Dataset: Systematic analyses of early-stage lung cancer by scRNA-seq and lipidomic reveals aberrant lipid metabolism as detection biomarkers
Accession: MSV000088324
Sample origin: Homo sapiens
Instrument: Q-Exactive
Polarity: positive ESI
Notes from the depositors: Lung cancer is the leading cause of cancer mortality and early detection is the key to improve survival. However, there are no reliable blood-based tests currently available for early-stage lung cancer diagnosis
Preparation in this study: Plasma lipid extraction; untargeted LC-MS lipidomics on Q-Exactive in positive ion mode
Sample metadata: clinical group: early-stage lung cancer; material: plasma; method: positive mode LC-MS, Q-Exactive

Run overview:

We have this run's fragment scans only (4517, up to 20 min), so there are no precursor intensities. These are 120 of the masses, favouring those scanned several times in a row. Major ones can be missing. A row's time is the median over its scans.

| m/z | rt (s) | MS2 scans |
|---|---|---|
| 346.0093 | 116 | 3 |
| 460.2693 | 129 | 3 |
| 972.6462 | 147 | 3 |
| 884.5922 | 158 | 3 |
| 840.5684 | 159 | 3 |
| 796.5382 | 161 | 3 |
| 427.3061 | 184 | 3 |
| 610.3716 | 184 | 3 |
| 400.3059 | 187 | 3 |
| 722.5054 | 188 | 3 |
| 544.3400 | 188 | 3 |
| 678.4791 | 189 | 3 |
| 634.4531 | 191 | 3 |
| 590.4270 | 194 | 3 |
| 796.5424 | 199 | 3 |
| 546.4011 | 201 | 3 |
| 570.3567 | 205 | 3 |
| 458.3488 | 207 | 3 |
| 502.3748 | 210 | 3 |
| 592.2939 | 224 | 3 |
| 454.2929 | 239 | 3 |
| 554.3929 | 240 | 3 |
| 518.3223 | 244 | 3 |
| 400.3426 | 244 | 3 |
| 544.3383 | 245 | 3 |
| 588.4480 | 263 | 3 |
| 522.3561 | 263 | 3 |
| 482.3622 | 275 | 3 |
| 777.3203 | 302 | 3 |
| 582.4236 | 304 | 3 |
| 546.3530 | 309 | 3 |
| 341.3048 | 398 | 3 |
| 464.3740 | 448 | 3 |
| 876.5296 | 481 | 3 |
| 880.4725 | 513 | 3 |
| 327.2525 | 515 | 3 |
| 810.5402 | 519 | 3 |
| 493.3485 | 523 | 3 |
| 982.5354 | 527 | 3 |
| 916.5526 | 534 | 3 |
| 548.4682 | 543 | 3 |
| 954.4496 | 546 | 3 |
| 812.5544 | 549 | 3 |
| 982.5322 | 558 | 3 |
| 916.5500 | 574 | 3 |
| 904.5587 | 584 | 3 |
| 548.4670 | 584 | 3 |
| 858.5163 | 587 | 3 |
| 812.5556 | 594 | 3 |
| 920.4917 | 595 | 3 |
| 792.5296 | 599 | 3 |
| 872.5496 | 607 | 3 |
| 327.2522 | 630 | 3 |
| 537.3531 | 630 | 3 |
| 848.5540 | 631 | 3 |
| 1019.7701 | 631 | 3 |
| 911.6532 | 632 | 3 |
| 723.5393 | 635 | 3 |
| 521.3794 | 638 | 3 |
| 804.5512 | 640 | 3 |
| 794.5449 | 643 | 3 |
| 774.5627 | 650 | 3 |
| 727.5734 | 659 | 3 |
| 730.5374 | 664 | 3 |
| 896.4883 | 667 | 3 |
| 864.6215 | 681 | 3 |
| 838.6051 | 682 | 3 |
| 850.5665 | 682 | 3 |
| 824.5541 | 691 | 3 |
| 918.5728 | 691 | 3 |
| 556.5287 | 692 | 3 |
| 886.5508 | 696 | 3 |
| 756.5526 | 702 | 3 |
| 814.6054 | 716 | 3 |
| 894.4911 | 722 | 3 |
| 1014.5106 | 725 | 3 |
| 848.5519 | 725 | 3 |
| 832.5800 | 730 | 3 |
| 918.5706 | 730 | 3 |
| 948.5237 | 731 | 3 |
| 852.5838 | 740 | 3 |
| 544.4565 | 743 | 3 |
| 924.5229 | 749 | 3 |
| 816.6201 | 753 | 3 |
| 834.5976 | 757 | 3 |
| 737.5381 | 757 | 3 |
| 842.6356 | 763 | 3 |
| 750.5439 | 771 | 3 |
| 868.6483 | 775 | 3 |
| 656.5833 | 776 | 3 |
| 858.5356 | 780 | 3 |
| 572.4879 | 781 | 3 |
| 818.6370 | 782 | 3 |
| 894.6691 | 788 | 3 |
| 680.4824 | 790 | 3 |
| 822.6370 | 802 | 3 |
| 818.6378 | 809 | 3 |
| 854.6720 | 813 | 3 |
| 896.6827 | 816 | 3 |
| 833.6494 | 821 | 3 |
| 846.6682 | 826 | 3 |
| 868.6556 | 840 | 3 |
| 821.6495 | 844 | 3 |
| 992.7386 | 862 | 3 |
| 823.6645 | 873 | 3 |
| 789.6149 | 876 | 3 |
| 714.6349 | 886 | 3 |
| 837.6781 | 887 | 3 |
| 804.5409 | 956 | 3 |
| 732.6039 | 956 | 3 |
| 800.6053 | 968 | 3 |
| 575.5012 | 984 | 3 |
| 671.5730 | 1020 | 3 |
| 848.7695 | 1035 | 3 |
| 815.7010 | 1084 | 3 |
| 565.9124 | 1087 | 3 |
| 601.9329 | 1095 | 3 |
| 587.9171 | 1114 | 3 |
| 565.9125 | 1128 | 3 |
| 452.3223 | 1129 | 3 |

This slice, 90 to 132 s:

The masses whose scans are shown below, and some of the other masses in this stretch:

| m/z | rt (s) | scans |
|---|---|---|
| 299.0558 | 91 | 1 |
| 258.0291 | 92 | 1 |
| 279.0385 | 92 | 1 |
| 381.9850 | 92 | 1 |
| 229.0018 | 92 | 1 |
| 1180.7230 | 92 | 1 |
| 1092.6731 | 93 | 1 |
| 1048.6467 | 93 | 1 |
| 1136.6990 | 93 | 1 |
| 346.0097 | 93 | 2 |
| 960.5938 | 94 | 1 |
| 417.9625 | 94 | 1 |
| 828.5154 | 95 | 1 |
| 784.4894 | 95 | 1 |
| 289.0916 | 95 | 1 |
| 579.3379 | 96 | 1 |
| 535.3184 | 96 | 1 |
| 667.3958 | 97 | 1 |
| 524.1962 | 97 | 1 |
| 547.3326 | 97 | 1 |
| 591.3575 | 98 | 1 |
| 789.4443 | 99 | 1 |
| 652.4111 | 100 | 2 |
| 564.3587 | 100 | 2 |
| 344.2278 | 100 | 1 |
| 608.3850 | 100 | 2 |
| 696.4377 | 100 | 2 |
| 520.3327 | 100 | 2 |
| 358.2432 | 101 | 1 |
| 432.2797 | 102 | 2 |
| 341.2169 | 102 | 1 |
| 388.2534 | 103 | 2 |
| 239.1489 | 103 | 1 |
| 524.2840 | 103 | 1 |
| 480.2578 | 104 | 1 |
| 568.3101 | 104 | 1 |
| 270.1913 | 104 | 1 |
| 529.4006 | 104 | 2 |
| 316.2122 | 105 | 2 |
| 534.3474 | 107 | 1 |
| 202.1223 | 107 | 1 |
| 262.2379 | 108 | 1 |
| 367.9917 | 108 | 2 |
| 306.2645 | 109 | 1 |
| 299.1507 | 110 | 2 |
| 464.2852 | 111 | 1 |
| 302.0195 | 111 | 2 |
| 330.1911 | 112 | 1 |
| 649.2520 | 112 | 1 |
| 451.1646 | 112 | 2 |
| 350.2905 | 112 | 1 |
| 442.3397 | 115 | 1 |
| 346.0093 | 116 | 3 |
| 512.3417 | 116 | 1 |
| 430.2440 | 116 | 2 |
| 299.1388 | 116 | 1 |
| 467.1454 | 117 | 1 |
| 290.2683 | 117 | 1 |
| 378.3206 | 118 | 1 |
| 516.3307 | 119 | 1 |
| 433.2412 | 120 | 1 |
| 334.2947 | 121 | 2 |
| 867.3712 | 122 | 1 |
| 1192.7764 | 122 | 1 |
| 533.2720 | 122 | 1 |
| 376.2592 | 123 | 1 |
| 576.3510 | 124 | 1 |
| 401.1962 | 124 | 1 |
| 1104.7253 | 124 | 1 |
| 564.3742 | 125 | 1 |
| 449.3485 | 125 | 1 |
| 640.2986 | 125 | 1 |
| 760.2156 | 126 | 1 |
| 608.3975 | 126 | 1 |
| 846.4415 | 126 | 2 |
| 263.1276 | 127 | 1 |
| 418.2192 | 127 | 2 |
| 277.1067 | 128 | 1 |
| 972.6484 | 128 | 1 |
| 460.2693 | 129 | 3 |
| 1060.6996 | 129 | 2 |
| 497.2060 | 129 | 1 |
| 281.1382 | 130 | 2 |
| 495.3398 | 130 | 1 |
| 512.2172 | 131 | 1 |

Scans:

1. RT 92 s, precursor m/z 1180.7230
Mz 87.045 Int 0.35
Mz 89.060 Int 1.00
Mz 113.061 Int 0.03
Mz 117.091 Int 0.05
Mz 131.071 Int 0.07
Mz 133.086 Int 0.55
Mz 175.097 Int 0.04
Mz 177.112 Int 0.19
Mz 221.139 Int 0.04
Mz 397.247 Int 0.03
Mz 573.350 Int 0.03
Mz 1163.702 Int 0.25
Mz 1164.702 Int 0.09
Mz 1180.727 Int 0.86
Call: Tentatively OCCOCCOCCOCCOCCOCCOCCOCCOCCOCCOCCOCCOCCOCCOCCOCCOCCOCCOCCOCCOCCOCCOCCOCCOCCOCCO (C52H106O27, [M+NH4]+). Confidence 0.55.
Structure candidates for C52H106O27 [M+NH4]+, most likely first: 55% OCCOCCOCCOCCOCCOCCOCCOCCOCCOCCOCCOCCOCCOCCOCCOCCOCCOCCOCCOCCOCCOCCOCCOCCOCCOCCO | 45% none of these
Fragment ions: 87.045 C4H7O2+ | 89.060 C4H9O2+ | 117.091 C6H13O2+ | 131.071 C6H11O3+ | 133.086 C6H13O3+ | 175.097 C8H15O4+ | 177.112 C8H17O4+ | 221.139 C10H21O5+ | 1163.702 C52H107O27+ loss of NH3 | 1180.727 C52H110NO27+ (precursor)

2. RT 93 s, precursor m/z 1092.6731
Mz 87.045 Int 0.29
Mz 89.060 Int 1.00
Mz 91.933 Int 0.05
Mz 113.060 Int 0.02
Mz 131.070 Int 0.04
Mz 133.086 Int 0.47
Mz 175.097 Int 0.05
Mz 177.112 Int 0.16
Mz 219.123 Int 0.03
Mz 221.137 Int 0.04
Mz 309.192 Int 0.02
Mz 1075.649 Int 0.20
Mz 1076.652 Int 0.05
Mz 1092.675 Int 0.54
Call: Tentatively OCCOCCOCCOCCOCCOCCOCCOCCOCCOCCOCCOCCOCCOCCOCCOCCOCCOCCOCCOCCOCCOCCOCCOCCO (C48H98O25, [M+NH4]+). Confidence 0.70.
Structure candidates for C48H98O25 [M+NH4]+, most likely first: 70% OCCOCCOCCOCCOCCOCCOCCOCCOCCOCCOCCOCCOCCOCCOCCOCCOCCOCCOCCOCCOCCOCCOCCOCCO | 30% none of these
Fragment ions: 87.045 C4H7O2+ | 89.060 C4H9O2+ | 131.070 C6H11O3+ | 133.086 C6H13O3+ | 175.097 C8H15O4+ | 177.112 C8H17O4+ | 1075.649 C48H99O25+ loss of NH3 | 1092.675 C48H102NO25+ (precursor)

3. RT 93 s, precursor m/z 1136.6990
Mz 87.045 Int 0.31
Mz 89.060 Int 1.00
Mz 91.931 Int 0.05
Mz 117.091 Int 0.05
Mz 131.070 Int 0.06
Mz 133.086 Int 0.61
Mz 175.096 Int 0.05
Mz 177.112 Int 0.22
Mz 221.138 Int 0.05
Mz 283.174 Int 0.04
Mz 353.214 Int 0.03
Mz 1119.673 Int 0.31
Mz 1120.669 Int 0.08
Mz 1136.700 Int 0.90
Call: Tentatively OCCOCCOCCOCCOCCOCCOCCOCCOCCOCCOCCOCCOCCOCCOCCOCCOCCOCCOCCOCCOCCOCCOCCOCCOCCO (C50H102O26, [M+NH4]+). Confidence 0.65.
Structure candidates for C50H102O26 [M+NH4]+, most likely first: 65% OCCOCCOCCOCCOCCOCCOCCOCCOCCOCCOCCOCCOCCOCCOCCOCCOCCOCCOCCOCCOCCOCCOCCOCCOCCO | 35% none of these
Fragment ions: 87.045 C4H7O2+ | 89.060 C4H9O2+ | 117.091 C6H13O2+ | 131.070 C6H11O3+ | 133.086 C6H13O3+ | 175.096 C8H15O4+ | 177.112 C8H17O4+ | 221.138 C10H21O5+ | 1119.673 C50H103O26+ loss of NH3 | 1120.669 C49H102NO26+ loss of CH4 | 1136.700 C50H106NO26+ (precursor)

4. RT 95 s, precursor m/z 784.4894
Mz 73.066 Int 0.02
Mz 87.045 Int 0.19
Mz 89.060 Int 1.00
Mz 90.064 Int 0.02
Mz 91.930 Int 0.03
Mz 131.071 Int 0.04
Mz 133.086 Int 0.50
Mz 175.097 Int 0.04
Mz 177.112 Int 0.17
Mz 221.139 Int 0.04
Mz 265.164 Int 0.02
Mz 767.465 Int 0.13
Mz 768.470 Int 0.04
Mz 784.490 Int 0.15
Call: [M+NH4]+ of C34H70O18, probably HO-PEG17-OH, OCCOCCOCCOCCOCCOCCOCCOCCOCCOCCOCCOCCOCCOCCOCCOCCOCCO. Confidence 0.87. Class: Organooxygen compounds.
Structure candidates for C34H70O18 [M+NH4]+, most likely first: 87% HO-PEG17-OH, OCCOCCOCCOCCOCCOCCOCCOCCOCCOCCOCCOCCOCCOCCOCCOCCOCCO | 13% none of these
Fragment ions: 87.045 C4H7O2+ | 89.060 C4H9O2+ from *CCOCCO | 133.086 C6H13O3+ from *CCOCCOCCO | 177.112 C8H17O4+ from *CCOCCOCCOCCO | 767.465 C34H71O18+ loss of NH3 | 784.490 C34H74NO18+ (precursor)

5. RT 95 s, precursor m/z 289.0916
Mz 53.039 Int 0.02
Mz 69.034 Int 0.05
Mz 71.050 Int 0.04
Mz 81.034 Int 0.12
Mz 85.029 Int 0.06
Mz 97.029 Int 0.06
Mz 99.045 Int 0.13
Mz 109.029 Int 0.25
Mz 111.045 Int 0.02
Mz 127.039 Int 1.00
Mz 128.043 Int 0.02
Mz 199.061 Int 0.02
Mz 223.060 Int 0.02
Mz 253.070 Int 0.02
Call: Ion formula C12H17O8+; adduct and structure open. Confidence 1.00.
Fragment ions: 69.034 C4H5O+ | 71.050 C4H7O+ | 81.034 C5H5O+ | 85.029 C4H5O2+ | 97.029 C5H5O2+ loss of C7H12O6 | 99.045 C5H7O2+ loss of C7H10O6 | 109.029 C6H5O2+ loss of C6H12O6 | 127.039 C6H7O3+ loss of C6H10O5

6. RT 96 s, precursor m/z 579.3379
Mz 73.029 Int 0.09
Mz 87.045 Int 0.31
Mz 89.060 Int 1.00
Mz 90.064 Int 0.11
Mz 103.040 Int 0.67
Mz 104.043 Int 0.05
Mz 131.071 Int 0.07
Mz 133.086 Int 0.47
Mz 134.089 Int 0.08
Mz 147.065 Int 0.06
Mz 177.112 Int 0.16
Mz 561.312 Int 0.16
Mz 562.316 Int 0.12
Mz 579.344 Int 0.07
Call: Precursor loses NH3 to 562.316. Low-mass fragments fit 103.040 C4H7O3+, 89.060 C4H9O2+, 87.045 C4H7O2+, 73.029 C3H5O2+. Possible markers: 89.060 (polyethylene glycol unit).

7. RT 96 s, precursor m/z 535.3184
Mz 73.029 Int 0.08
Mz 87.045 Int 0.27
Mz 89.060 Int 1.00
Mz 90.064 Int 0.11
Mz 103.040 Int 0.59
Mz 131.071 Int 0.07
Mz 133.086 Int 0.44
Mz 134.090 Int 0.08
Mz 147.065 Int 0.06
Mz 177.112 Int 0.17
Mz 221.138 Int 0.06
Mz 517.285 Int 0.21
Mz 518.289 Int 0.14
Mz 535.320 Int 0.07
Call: Low-mass fragments fit 103.040 C4H7O3+, 89.060 C4H9O2+, 87.045 C4H7O2+, 73.029 C3H5O2+. Possible markers: 89.060 (polyethylene glycol unit).

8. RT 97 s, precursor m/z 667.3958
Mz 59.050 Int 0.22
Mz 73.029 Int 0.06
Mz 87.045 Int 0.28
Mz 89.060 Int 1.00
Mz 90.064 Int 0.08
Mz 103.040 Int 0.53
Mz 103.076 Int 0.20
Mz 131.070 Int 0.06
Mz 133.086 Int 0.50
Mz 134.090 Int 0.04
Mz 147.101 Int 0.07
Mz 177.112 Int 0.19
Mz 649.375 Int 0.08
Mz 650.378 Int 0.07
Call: Low-mass fragments fit 103.040 C4H7O3+, 89.060 C4H9O2+, 87.045 C4H7O2+, 73.029 C3H5O2+, 59.050 C3H7O+. Possible markers: 89.060 (polyethylene glycol unit).

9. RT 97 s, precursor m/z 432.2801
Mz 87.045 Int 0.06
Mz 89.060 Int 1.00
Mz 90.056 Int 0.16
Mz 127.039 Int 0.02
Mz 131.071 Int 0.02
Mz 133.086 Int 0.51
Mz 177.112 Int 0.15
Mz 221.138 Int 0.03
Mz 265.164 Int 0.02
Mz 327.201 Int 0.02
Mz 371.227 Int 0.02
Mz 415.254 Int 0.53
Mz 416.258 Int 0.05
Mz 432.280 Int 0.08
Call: Ion formula C18H42NO10+; adduct and structure open. Confidence 1.00.
Fragment ions: 87.045 C4H7O2+ | 89.060 C4H9O2+ | 133.086 C6H13O3+ | 177.112 C8H17O4+ | 415.254 C18H39O10+ loss of NH3 | 432.280 C18H42NO10+ (precursor)

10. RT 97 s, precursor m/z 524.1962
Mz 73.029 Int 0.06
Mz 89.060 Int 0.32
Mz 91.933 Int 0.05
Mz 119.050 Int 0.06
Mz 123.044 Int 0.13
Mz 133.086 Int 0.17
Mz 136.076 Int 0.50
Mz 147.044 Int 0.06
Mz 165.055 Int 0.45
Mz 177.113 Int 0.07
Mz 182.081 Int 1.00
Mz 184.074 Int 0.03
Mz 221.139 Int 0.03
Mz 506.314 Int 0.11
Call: Candidate ion formulas, none certain: C21H34NO14+ 0.47. Low-mass fragments fit 89.060 C4H9O2+, 73.029 C3H5O2+. Possible markers: 89.060 (polyethylene glycol unit).

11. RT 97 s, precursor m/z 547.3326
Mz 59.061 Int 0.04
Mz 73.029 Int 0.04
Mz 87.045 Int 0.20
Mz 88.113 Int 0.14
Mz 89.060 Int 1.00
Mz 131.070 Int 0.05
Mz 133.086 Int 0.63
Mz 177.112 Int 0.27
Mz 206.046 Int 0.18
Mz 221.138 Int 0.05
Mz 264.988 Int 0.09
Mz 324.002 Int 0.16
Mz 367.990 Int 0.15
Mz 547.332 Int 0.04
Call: [M+H]+ of C24H50O13, probably dodecaethylene glycol, OCCOCCOCCOCCOCCOCCOCCOCCOCCOCCOCCOCCO. Confidence 0.80. Class: Organooxygen compounds.
Structure candidates for C24H50O13 [M+H]+, most likely first: 80% dodecaethylene glycol, OCCOCCOCCOCCOCCOCCOCCOCCOCCOCCOCCOCCO | 20% none of these
Fragment ions: 73.029 C3H5O2+ | 87.045 C4H7O2+ | 89.060 C4H9O2+ from *CCOCCO | 131.070 C6H11O3+ | 133.086 C6H13O3+ from *CCOCCOCCO | 177.112 C8H17O4+ from *CCOCCOCCOCCO | 221.138 C10H21O5+ from *CCOCCOCCOCCOCCO | 547.332 C24H51O13+ (precursor)

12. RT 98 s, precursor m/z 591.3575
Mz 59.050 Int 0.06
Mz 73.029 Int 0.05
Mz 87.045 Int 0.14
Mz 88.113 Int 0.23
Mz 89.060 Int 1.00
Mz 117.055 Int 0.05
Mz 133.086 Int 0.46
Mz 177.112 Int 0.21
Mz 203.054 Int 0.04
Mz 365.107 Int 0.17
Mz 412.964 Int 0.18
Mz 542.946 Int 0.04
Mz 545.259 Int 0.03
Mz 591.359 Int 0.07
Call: Best structure, with high confidence: HO-PEG13-OH, OCCOCCOCCOCCOCCOCCOCCOCCOCCOCCOCCOCCOCCO (C26H54O14, [M+H]+). Confidence 0.92. Class: Organooxygen compounds.
Structure candidates for C26H54O14 [M+H]+, most likely first: 92% HO-PEG13-OH, OCCOCCOCCOCCOCCOCCOCCOCCOCCOCCOCCOCCOCCO | 8% none of these
Fragment ions: 59.050 C3H7O+ | 73.029 C3H5O2+ | 87.045 C4H7O2+ | 89.060 C4H9O2+ from *CCOCCO | 117.055 C5H9O3+ | 133.086 C6H13O3+ from *CCOCCOCCO | 177.112 C8H17O4+ from *CCOCCOCCOCCO | 591.359 C26H55O14+ (precursor)

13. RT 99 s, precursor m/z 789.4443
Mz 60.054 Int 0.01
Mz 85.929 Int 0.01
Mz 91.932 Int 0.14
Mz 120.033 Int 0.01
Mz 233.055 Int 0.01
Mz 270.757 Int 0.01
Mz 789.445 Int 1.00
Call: Comes out with scan 4, and the two masses fit one molecule, C34H70O18, as [M+NH4]+ there and [M+Na]+ here. That would make the ion C34H70NaO18+.

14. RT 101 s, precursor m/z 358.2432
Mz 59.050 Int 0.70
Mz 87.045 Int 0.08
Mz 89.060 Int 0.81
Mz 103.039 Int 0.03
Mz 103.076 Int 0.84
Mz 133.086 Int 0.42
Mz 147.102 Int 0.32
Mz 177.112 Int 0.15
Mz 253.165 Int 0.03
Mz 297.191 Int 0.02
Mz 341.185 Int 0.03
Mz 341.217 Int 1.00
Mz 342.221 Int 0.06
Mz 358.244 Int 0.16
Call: [M+NH4]+ of C15H32O8, probably COCCOCCOCCOCCOCCOCCOCCO. Confidence 0.78.
Structure candidates for C15H32O8 [M+NH4]+, most likely first: 78% COCCOCCOCCOCCOCCOCCOCCO | 22% none of these
Fragment ions: 59.050 C3H7O+ | 87.045 C4H7O2+ | 89.060 C4H9O2+ | 103.076 C5H11O2+ from *CCOCCOC | 133.086 C6H13O3+ | 147.102 C7H15O3+ from *CCOCCOCCOC | 177.112 C8H17O4+ | 341.217 C15H33O8+ loss of NH3 | 358.244 C15H36NO8+ (precursor)

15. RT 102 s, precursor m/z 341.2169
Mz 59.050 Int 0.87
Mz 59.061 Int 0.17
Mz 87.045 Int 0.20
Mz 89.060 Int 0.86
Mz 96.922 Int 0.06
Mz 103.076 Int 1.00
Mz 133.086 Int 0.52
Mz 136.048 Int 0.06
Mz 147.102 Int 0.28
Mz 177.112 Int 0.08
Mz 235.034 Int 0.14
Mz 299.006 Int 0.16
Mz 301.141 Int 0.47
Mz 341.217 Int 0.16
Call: Elutes with scan 14, and together they fit one molecule, C15H32O8, as [M+NH4]+ there and [M+H]+ here. Tentatively COCCOCCOCCOCCOCCOCCOCCO (C15H32O8, [M+H]+). Confidence 0.62.
Structure candidates for C15H32O8 [M+H]+, most likely first: 62% COCCOCCOCCOCCOCCOCCOCCO | 38% none of these
Fragment ions: 59.050 C3H7O+ | 87.045 C4H7O2+ | 89.060 C4H9O2+ | 103.076 C5H11O2+ | 133.086 C6H13O3+ | 147.102 C7H15O3+ loss of C8H18O5 | 177.112 C8H17O4+ loss of C7H16O4 | 341.217 C15H33O8+ (precursor)

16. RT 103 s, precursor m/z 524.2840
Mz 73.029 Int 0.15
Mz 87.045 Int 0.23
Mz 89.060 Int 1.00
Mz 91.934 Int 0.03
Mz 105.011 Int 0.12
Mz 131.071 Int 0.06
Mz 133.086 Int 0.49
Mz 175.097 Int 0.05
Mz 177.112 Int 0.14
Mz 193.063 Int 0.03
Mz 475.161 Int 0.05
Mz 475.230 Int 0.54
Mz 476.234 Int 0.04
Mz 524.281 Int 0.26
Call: Candidate ion formulas, none certain: C27H42NO9+ 0.36. Low-mass fragments fit 89.060 C4H9O2+, 87.045 C4H7O2+, 73.029 C3H5O2+. Possible markers: 89.060 (polyethylene glycol unit).

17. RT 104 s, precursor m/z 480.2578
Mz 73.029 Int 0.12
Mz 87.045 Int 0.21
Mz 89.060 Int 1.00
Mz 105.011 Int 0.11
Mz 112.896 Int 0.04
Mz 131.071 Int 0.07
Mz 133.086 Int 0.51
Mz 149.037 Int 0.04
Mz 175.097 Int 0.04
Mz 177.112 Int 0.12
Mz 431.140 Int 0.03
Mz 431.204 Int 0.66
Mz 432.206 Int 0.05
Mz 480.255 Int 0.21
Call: Low-mass fragments fit 89.060 C4H9O2+, 87.045 C4H7O2+, 73.029 C3H5O2+. Possible markers: 89.060 (polyethylene glycol unit).

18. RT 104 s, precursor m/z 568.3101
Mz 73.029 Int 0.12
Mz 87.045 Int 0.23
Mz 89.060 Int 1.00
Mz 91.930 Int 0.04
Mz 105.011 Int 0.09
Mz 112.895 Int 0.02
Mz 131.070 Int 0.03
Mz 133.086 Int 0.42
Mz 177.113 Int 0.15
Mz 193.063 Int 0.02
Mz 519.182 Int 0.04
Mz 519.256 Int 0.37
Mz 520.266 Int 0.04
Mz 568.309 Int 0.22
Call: Tentative composition C29H46NO10+. Confidence 0.51.
Fragment ions: 73.029 C3H5O2+ | 87.045 C4H7O2+ | 89.060 C4H9O2+ | 133.086 C6H13O3+ | 177.113 C8H17O4+ | 519.256 C28H39O9+ | 568.309 C29H46NO10+ (precursor)

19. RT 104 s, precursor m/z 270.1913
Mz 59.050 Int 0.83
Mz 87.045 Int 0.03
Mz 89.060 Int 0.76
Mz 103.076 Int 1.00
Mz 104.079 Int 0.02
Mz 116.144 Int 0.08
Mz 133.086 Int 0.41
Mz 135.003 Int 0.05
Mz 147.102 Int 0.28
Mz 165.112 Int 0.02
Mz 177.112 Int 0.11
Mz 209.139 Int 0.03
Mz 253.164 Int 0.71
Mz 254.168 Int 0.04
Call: Best structure, with high confidence: 2,5,8,11,14-Pentaoxahexadecan-16-ol, COCCOCCOCCOCCOCCO (C11H24O6, [M+NH4]+). Confidence 0.93. Class: Organooxygen compounds.
Structure candidates for C11H24O6 [M+NH4]+, most likely first: 93% 2,5,8,11,14-Pentaoxahexadecan-16-ol, COCCOCCOCCOCCOCCO | 7% none of these
Fragment ions: 59.050 C3H7O+ | 89.060 C4H9O2+ | 103.076 C5H11O2+ from *CCOCCOC | 133.086 C6H13O3+ | 147.102 C7H15O3+ from *CCOCCOCCOC | 177.112 C8H17O4+ | 253.164 C11H25O6+ loss of NH3

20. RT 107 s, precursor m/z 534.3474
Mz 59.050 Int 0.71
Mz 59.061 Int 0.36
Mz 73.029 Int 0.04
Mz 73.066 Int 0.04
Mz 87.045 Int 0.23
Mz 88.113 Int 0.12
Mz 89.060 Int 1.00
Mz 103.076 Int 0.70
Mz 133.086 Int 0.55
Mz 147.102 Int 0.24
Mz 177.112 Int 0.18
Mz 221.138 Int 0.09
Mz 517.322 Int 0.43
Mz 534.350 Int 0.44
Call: [M+NH4]+ of C23H48O12, probably COCCOCCOCCOCCOCCOCCOCCOCCOCCOCCOCCO. Confidence 0.71. Class: Organooxygen compounds.
Structure candidates for C23H48O12 [M+NH4]+, most likely first: 71% COCCOCCOCCOCCOCCOCCOCCOCCOCCOCCOCCO | 29% none of these
Fragment ions: 59.050 C3H7O+ | 73.029 C3H5O2+ | 73.066 C4H9O+ | 87.045 C4H7O2+ | 89.060 C4H9O2+ | 103.076 C5H11O2+ from *CCOCCOC | 133.086 C6H13O3+ | 147.102 C7H15O3+ from *CCOCCOCCOC | 177.112 C8H17O4+ | 221.138 C10H21O5+ | 517.322 C23H49O12+ loss of NH3 | 534.350 C23H52NO12+ (precursor)

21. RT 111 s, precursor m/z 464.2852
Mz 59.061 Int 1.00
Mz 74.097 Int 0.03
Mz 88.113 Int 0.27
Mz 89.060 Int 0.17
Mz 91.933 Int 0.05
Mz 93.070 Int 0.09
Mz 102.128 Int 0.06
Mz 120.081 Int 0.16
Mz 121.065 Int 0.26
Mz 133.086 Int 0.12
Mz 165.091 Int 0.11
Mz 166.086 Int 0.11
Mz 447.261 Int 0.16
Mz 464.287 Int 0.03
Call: Candidate ion formulas, none certain: C23H38N5O5+ 0.18. Precursor loses NH3 to 447.261. Low-mass fragments fit 120.081 C8H10N+, 102.128 C6H16N+, 93.070 C7H9+, 89.060 C4H9O2+, 88.113 C5H14N+, 59.061 C2H7N2+. Possible markers: 120.081 (phenylalanine immonium), 89.060 (polyethylene glycol unit).

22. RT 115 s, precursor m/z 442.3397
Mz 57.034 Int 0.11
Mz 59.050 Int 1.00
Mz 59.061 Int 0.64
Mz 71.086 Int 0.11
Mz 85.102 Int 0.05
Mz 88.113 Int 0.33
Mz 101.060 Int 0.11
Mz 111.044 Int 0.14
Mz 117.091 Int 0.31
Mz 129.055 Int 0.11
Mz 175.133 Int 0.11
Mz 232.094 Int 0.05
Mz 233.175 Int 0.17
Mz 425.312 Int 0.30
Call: Tentative composition C21H48NO8+. Confidence 0.46.
Fragment ions: 57.034 C3H5O+ | 59.050 C3H7O+ | 71.086 C5H11+ | 85.102 C6H13+ | 101.060 C5H9O2+ | 111.044 C6H7O2+ | 117.091 C6H13O2+ | 129.055 C6H9O3+ | 175.133 C9H19O3+ | 233.175 C12H25O4+ | 425.312 C21H45O8+ loss of NH3

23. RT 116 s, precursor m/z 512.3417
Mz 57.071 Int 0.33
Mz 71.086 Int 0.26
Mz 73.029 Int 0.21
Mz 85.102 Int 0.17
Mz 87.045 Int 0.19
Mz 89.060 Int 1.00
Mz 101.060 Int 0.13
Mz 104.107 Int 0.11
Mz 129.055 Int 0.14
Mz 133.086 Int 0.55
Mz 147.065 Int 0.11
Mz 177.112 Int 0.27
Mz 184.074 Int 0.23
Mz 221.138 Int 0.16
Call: Low-mass fragments fit 104.107 C5H14NO+, 89.060 C4H9O2+, 87.045 C4H7O2+, 85.102 C6H13+, 73.029 C3H5O2+, 71.086 C5H11+, 57.071 C4H9+. Possible markers: 89.060 (polyethylene glycol unit).

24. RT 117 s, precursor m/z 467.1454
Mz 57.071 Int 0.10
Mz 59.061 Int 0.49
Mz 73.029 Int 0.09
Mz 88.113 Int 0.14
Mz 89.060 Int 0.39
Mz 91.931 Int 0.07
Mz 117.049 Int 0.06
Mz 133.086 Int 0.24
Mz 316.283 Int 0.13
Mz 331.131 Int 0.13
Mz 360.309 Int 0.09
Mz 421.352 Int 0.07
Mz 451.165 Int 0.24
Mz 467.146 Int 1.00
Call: Low-mass fragments fit 89.060 C4H9O2+, 88.113 C5H14N+, 73.029 C3H5O2+, 59.061 C2H7N2+, 57.071 C4H9+. Possible markers: 89.060 (polyethylene glycol unit).

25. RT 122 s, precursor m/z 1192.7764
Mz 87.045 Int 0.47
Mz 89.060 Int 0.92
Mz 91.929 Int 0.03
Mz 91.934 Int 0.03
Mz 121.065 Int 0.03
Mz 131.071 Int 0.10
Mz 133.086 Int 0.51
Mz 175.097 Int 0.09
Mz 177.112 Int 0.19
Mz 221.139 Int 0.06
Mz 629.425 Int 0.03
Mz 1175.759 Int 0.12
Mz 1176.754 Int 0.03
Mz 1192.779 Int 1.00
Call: Precursor loses NH3 to 1175.759. Low-mass fragments fit 89.060 C4H9O2+, 87.045 C4H7O2+. Possible markers: 89.060 (polyethylene glycol unit).

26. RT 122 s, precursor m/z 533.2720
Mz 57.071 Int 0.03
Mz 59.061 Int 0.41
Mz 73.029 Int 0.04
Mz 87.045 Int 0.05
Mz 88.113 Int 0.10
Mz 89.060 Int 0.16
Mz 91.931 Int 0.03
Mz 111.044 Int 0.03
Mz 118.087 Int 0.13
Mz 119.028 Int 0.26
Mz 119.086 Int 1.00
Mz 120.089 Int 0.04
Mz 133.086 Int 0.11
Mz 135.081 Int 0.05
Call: Low-mass fragments fit 118.087 C5H12NO2+, 89.060 C4H9O2+, 88.113 C5H14N+, 87.045 C4H7O2+, 59.061 C2H7N2+. Possible markers: 89.060 (polyethylene glycol unit).

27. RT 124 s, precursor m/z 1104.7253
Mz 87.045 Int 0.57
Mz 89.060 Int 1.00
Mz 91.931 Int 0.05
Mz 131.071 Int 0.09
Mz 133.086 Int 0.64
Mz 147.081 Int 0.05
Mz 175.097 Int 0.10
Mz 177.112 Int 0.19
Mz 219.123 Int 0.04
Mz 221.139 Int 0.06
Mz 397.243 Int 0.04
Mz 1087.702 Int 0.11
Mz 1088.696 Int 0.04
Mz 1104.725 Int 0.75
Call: Tentatively CC(C)(C)CC(C)(C)c1ccc(OCCOCCOCCOCCOCCOCCOCCOCCOCCOCCOCCOCCOCCOCCOCCOCCOCCOCCOCCOCCO)cc1 (C54H102O21, [M+NH4]+). Confidence 0.51.
Structure candidates for C54H102O21 [M+NH4]+, most likely first: 51% CC(C)(C)CC(C)(C)c1ccc(OCCOCCOCCOCCOCCOCCOCCOCCOCCOCCOCCOCCOCCOCCOCCOCCOCCOCCOCCOCCO)cc1 | 6% CCCCCCCCc1ccc(OCCOCCOCCOCCOCCOCCOCCOCCOCCOCCOCCOCCOCCOCCOCCOCCOCCOCCOCCOCCO)cc1 | 43% none of these
Fragment ions: 87.045 C4H7O2+ | 89.060 C4H9O2+ | 131.071 C6H11O3+ | 133.086 C6H13O3+ | 147.081 C10H11O+ | 175.097 C8H15O4+ | 177.112 C8H17O4+ | 219.123 C10H19O5+ | 221.139 C10H21O5+ | 397.243 C18H37O9+ | 1087.702 C54H103O21+ loss of NH3 | 1088.696 C53H102NO21+ loss of CH4 | 1104.725 C54H106NO21+ (precursor)

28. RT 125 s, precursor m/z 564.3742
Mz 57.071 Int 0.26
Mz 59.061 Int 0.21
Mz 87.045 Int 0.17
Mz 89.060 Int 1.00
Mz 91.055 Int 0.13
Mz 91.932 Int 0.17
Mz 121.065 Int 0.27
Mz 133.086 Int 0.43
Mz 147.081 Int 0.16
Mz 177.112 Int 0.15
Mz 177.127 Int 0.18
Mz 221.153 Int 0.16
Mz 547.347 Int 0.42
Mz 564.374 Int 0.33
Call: C28H54NO10+; most likely C28H50O10 as [M+NH4]+. No structure assigned. Confidence 0.95.
Structure candidates for C28H50O10 [M+NH4]+, most likely first: 14% CC(C)(C)c1ccc(OCCOCCOCCOCCOCCOCCOCCOCCOCCO)cc1 (in silico) | 86% none of these
Fragment ions: 57.071 C4H9+ | 87.045 C4H7O2+ | 89.060 C4H9O2+ | 91.055 C7H7+ | 121.065 C8H9O+ | 133.086 C6H13O3+ | 147.081 C10H11O+ | 177.112 C8H17O4+ | 177.127 C12H17O+ | 221.153 C14H21O2+ | 547.347 C28H51O10+ loss of NH3 | 564.374 C28H54NO10+ (precursor)

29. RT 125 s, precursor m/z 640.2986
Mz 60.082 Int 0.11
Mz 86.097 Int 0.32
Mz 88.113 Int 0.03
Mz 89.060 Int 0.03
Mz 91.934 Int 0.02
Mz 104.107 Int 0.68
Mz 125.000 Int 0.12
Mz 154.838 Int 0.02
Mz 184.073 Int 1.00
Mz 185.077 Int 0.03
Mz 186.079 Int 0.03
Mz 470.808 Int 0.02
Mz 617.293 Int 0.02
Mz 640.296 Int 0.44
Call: Low-mass fragments fit 104.107 C5H14NO+, 86.097 C5H12N+, 60.082 C3H10N+. Possible markers: 104.107 (choline).

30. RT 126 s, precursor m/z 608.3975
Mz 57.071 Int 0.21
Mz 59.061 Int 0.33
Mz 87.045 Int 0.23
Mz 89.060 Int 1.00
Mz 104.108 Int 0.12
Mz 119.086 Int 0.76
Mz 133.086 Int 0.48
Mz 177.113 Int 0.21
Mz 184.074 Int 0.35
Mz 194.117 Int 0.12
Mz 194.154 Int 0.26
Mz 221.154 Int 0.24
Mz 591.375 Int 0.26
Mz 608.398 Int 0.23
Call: Precursor loses NH3 to 591.375. Low-mass fragments fit 104.108 C5H14NO+, 89.060 C4H9O2+, 87.045 C4H7O2+, 59.061 C2H7N2+, 57.071 C4H9+. Possible markers: 89.060 (polyethylene glycol unit).

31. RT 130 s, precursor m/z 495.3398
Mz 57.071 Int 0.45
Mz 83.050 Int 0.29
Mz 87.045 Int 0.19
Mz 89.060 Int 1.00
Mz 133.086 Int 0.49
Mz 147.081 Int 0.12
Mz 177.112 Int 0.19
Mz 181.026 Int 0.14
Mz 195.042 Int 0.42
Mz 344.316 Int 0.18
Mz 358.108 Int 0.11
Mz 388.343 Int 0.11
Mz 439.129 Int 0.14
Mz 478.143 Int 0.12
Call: Candidate ion formulas, none certain: C27H47N2O6+ 0.09. Low-mass fragments fit 89.060 C4H9O2+, 87.045 C4H7O2+, 57.071 C4H9+. Possible markers: 89.060 (polyethylene glycol unit).

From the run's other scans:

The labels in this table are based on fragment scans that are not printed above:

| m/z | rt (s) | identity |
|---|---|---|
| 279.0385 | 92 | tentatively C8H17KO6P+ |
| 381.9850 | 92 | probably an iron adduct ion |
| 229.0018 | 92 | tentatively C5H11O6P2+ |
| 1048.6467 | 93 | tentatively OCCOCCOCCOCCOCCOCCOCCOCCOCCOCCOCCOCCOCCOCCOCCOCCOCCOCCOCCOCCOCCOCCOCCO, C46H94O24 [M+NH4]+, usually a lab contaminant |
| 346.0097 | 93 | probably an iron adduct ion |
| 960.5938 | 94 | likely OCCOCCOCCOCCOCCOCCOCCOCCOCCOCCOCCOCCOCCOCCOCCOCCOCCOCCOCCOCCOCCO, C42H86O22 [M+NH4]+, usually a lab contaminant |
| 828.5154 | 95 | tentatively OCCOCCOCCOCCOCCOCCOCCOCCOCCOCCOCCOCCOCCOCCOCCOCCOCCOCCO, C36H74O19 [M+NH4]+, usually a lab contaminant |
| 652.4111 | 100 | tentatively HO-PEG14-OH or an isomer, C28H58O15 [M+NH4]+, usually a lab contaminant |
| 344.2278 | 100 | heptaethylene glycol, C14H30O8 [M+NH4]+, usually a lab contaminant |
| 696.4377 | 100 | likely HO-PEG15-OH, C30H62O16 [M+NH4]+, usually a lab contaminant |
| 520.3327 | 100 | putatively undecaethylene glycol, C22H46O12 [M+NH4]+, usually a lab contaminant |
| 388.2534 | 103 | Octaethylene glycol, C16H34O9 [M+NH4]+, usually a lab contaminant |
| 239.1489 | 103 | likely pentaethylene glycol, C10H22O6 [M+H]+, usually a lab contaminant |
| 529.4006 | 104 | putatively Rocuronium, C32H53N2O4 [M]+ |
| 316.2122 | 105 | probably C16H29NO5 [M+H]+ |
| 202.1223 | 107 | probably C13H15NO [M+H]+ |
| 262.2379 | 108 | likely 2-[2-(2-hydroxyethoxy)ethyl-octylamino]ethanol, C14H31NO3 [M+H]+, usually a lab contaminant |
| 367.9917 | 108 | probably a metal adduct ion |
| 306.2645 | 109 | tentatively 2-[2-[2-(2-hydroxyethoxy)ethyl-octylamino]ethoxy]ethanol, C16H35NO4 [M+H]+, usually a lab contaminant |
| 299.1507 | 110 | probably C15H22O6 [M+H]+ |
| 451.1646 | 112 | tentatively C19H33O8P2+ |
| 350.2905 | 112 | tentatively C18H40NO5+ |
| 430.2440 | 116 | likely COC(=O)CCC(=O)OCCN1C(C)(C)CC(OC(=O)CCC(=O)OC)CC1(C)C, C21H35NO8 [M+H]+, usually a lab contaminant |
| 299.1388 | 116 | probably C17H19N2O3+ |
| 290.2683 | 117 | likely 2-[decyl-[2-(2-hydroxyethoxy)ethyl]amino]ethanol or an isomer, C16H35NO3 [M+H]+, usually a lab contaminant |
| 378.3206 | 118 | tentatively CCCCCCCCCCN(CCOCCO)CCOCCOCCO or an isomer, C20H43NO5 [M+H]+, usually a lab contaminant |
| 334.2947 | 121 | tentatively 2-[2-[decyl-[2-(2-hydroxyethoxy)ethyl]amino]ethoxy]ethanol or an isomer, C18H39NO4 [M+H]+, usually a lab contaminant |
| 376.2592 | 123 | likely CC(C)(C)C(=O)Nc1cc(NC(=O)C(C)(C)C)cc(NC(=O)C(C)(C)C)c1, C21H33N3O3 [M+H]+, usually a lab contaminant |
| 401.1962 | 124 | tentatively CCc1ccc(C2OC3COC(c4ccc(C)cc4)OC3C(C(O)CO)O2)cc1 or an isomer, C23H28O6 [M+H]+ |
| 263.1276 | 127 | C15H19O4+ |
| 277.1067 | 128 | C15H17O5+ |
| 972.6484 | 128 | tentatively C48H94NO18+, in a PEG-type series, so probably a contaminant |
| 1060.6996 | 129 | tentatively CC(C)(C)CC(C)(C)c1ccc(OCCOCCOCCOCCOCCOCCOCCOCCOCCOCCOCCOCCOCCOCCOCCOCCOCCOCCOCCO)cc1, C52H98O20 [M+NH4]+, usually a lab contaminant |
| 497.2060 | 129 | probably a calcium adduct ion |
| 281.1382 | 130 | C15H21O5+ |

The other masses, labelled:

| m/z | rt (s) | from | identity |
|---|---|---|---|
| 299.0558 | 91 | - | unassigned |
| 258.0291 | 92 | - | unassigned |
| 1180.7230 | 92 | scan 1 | tentatively OCCOCCOCCOCCOCCOCCOCCOCCOCCOCCOCCOCCOCCOCCOCCOCCOCCOCCOCCOCCOCCOCCOCCOCCOCCOCCO, C52H106O27 [M+NH4]+, usually a lab contaminant |
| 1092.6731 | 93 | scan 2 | tentatively OCCOCCOCCOCCOCCOCCOCCOCCOCCOCCOCCOCCOCCOCCOCCOCCOCCOCCOCCOCCOCCOCCOCCOCCO, C48H98O25 [M+NH4]+, usually a lab contaminant |
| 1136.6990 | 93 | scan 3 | tentatively OCCOCCOCCOCCOCCOCCOCCOCCOCCOCCOCCOCCOCCOCCOCCOCCOCCOCCOCCOCCOCCOCCOCCOCCOCCO, C50H102O26 [M+NH4]+, usually a lab contaminant |
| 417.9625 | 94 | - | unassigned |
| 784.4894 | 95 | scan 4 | likely HO-PEG17-OH, C34H70O18 [M+NH4]+, usually a lab contaminant |
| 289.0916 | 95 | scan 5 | C12H17O8+ |
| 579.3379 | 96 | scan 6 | unassigned |
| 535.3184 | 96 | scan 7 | unassigned |
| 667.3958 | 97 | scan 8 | unassigned |
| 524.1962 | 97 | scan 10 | unassigned |
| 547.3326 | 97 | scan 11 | likely dodecaethylene glycol, C24H50O13 [M+H]+, usually a lab contaminant |
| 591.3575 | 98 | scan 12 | HO-PEG13-OH, C26H54O14 [M+H]+, usually a lab contaminant |
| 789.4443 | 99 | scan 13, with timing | probably [M+Na]+ of the molecule that gives 784.4894 (likely HO-PEG17-OH), usually a lab contaminant |
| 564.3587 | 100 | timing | probably [M+NH4]+ of the molecule that gives 547.3326 (likely dodecaethylene glycol), usually a lab contaminant |
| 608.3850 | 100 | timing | probably [M+NH4]+ of the molecule that gives 591.3575 (HO-PEG13-OH), usually a lab contaminant |
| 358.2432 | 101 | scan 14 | likely COCCOCCOCCOCCOCCOCCOCCO, C15H32O8 [M+NH4]+, usually a lab contaminant |
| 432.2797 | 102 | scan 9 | C18H42NO10+ |
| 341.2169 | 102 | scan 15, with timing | probably [M+H]+ of the molecule that gives 358.2432 (likely COCCOCCOCCOCCOCCOCCOCCO), usually a lab contaminant |
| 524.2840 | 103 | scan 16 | unassigned |
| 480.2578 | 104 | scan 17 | unassigned |
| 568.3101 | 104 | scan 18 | tentatively C29H46NO10+ |
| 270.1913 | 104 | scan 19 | 2,5,8,11,14-Pentaoxahexadecan-16-ol, C11H24O6 [M+NH4]+, usually a lab contaminant |
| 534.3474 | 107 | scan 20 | likely COCCOCCOCCOCCOCCOCCOCCOCCOCCOCCOCCO, C23H48O12 [M+NH4]+, usually a lab contaminant |
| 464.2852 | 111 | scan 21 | unassigned |
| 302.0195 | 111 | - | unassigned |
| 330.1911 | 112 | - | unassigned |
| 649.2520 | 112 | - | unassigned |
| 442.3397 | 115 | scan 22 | tentatively C21H48NO8+ |
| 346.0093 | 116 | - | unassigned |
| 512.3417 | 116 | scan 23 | unassigned |
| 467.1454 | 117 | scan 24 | unassigned |
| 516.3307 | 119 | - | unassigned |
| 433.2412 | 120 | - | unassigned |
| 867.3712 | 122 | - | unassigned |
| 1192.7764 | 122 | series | probably an ethoxylated polymer, one of a series 44.026 Da apart in neutral mass |
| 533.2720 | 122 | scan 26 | unassigned |
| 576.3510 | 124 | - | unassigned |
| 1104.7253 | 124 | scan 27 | tentatively CC(C)(C)CC(C)(C)c1ccc(OCCOCCOCCOCCOCCOCCOCCOCCOCCOCCOCCOCCOCCOCCOCCOCCOCCOCCOCCOCCO)cc1, C54H102O21 [M+NH4]+, usually a lab contaminant |
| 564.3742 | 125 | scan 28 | probably C28H50O10 [M+NH4]+ |
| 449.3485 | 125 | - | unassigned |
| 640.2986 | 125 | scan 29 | unassigned |
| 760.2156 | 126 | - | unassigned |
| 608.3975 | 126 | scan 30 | unassigned |
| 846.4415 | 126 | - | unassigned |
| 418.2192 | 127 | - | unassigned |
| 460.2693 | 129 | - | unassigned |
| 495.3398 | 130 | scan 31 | unassigned |
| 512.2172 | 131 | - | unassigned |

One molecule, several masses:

- At 95 s, 2 masses probably come from one molecule, likely HO-PEG17-OH (C34H70O18), usually a lab contaminant: 784.4894 [M+NH4]+ and 789.4443 [M+Na]+.
- At 97 s, 2 masses probably come from one molecule, likely dodecaethylene glycol (C24H50O13), usually a lab contaminant: 547.3326 [M+H]+ and 564.3587 [M+NH4]+.
- At 98 s, 2 masses probably come from one molecule, HO-PEG13-OH (C26H54O14), usually a lab contaminant: 591.3575 [M+H]+ and 608.3850 [M+NH4]+.
- At 101 s, 2 masses probably come from one molecule, likely COCCOCCOCCOCCOCCOCCOCCO (C15H32O8), usually a lab contaminant: 358.2432 [M+NH4]+ and 341.2169 [M+H]+.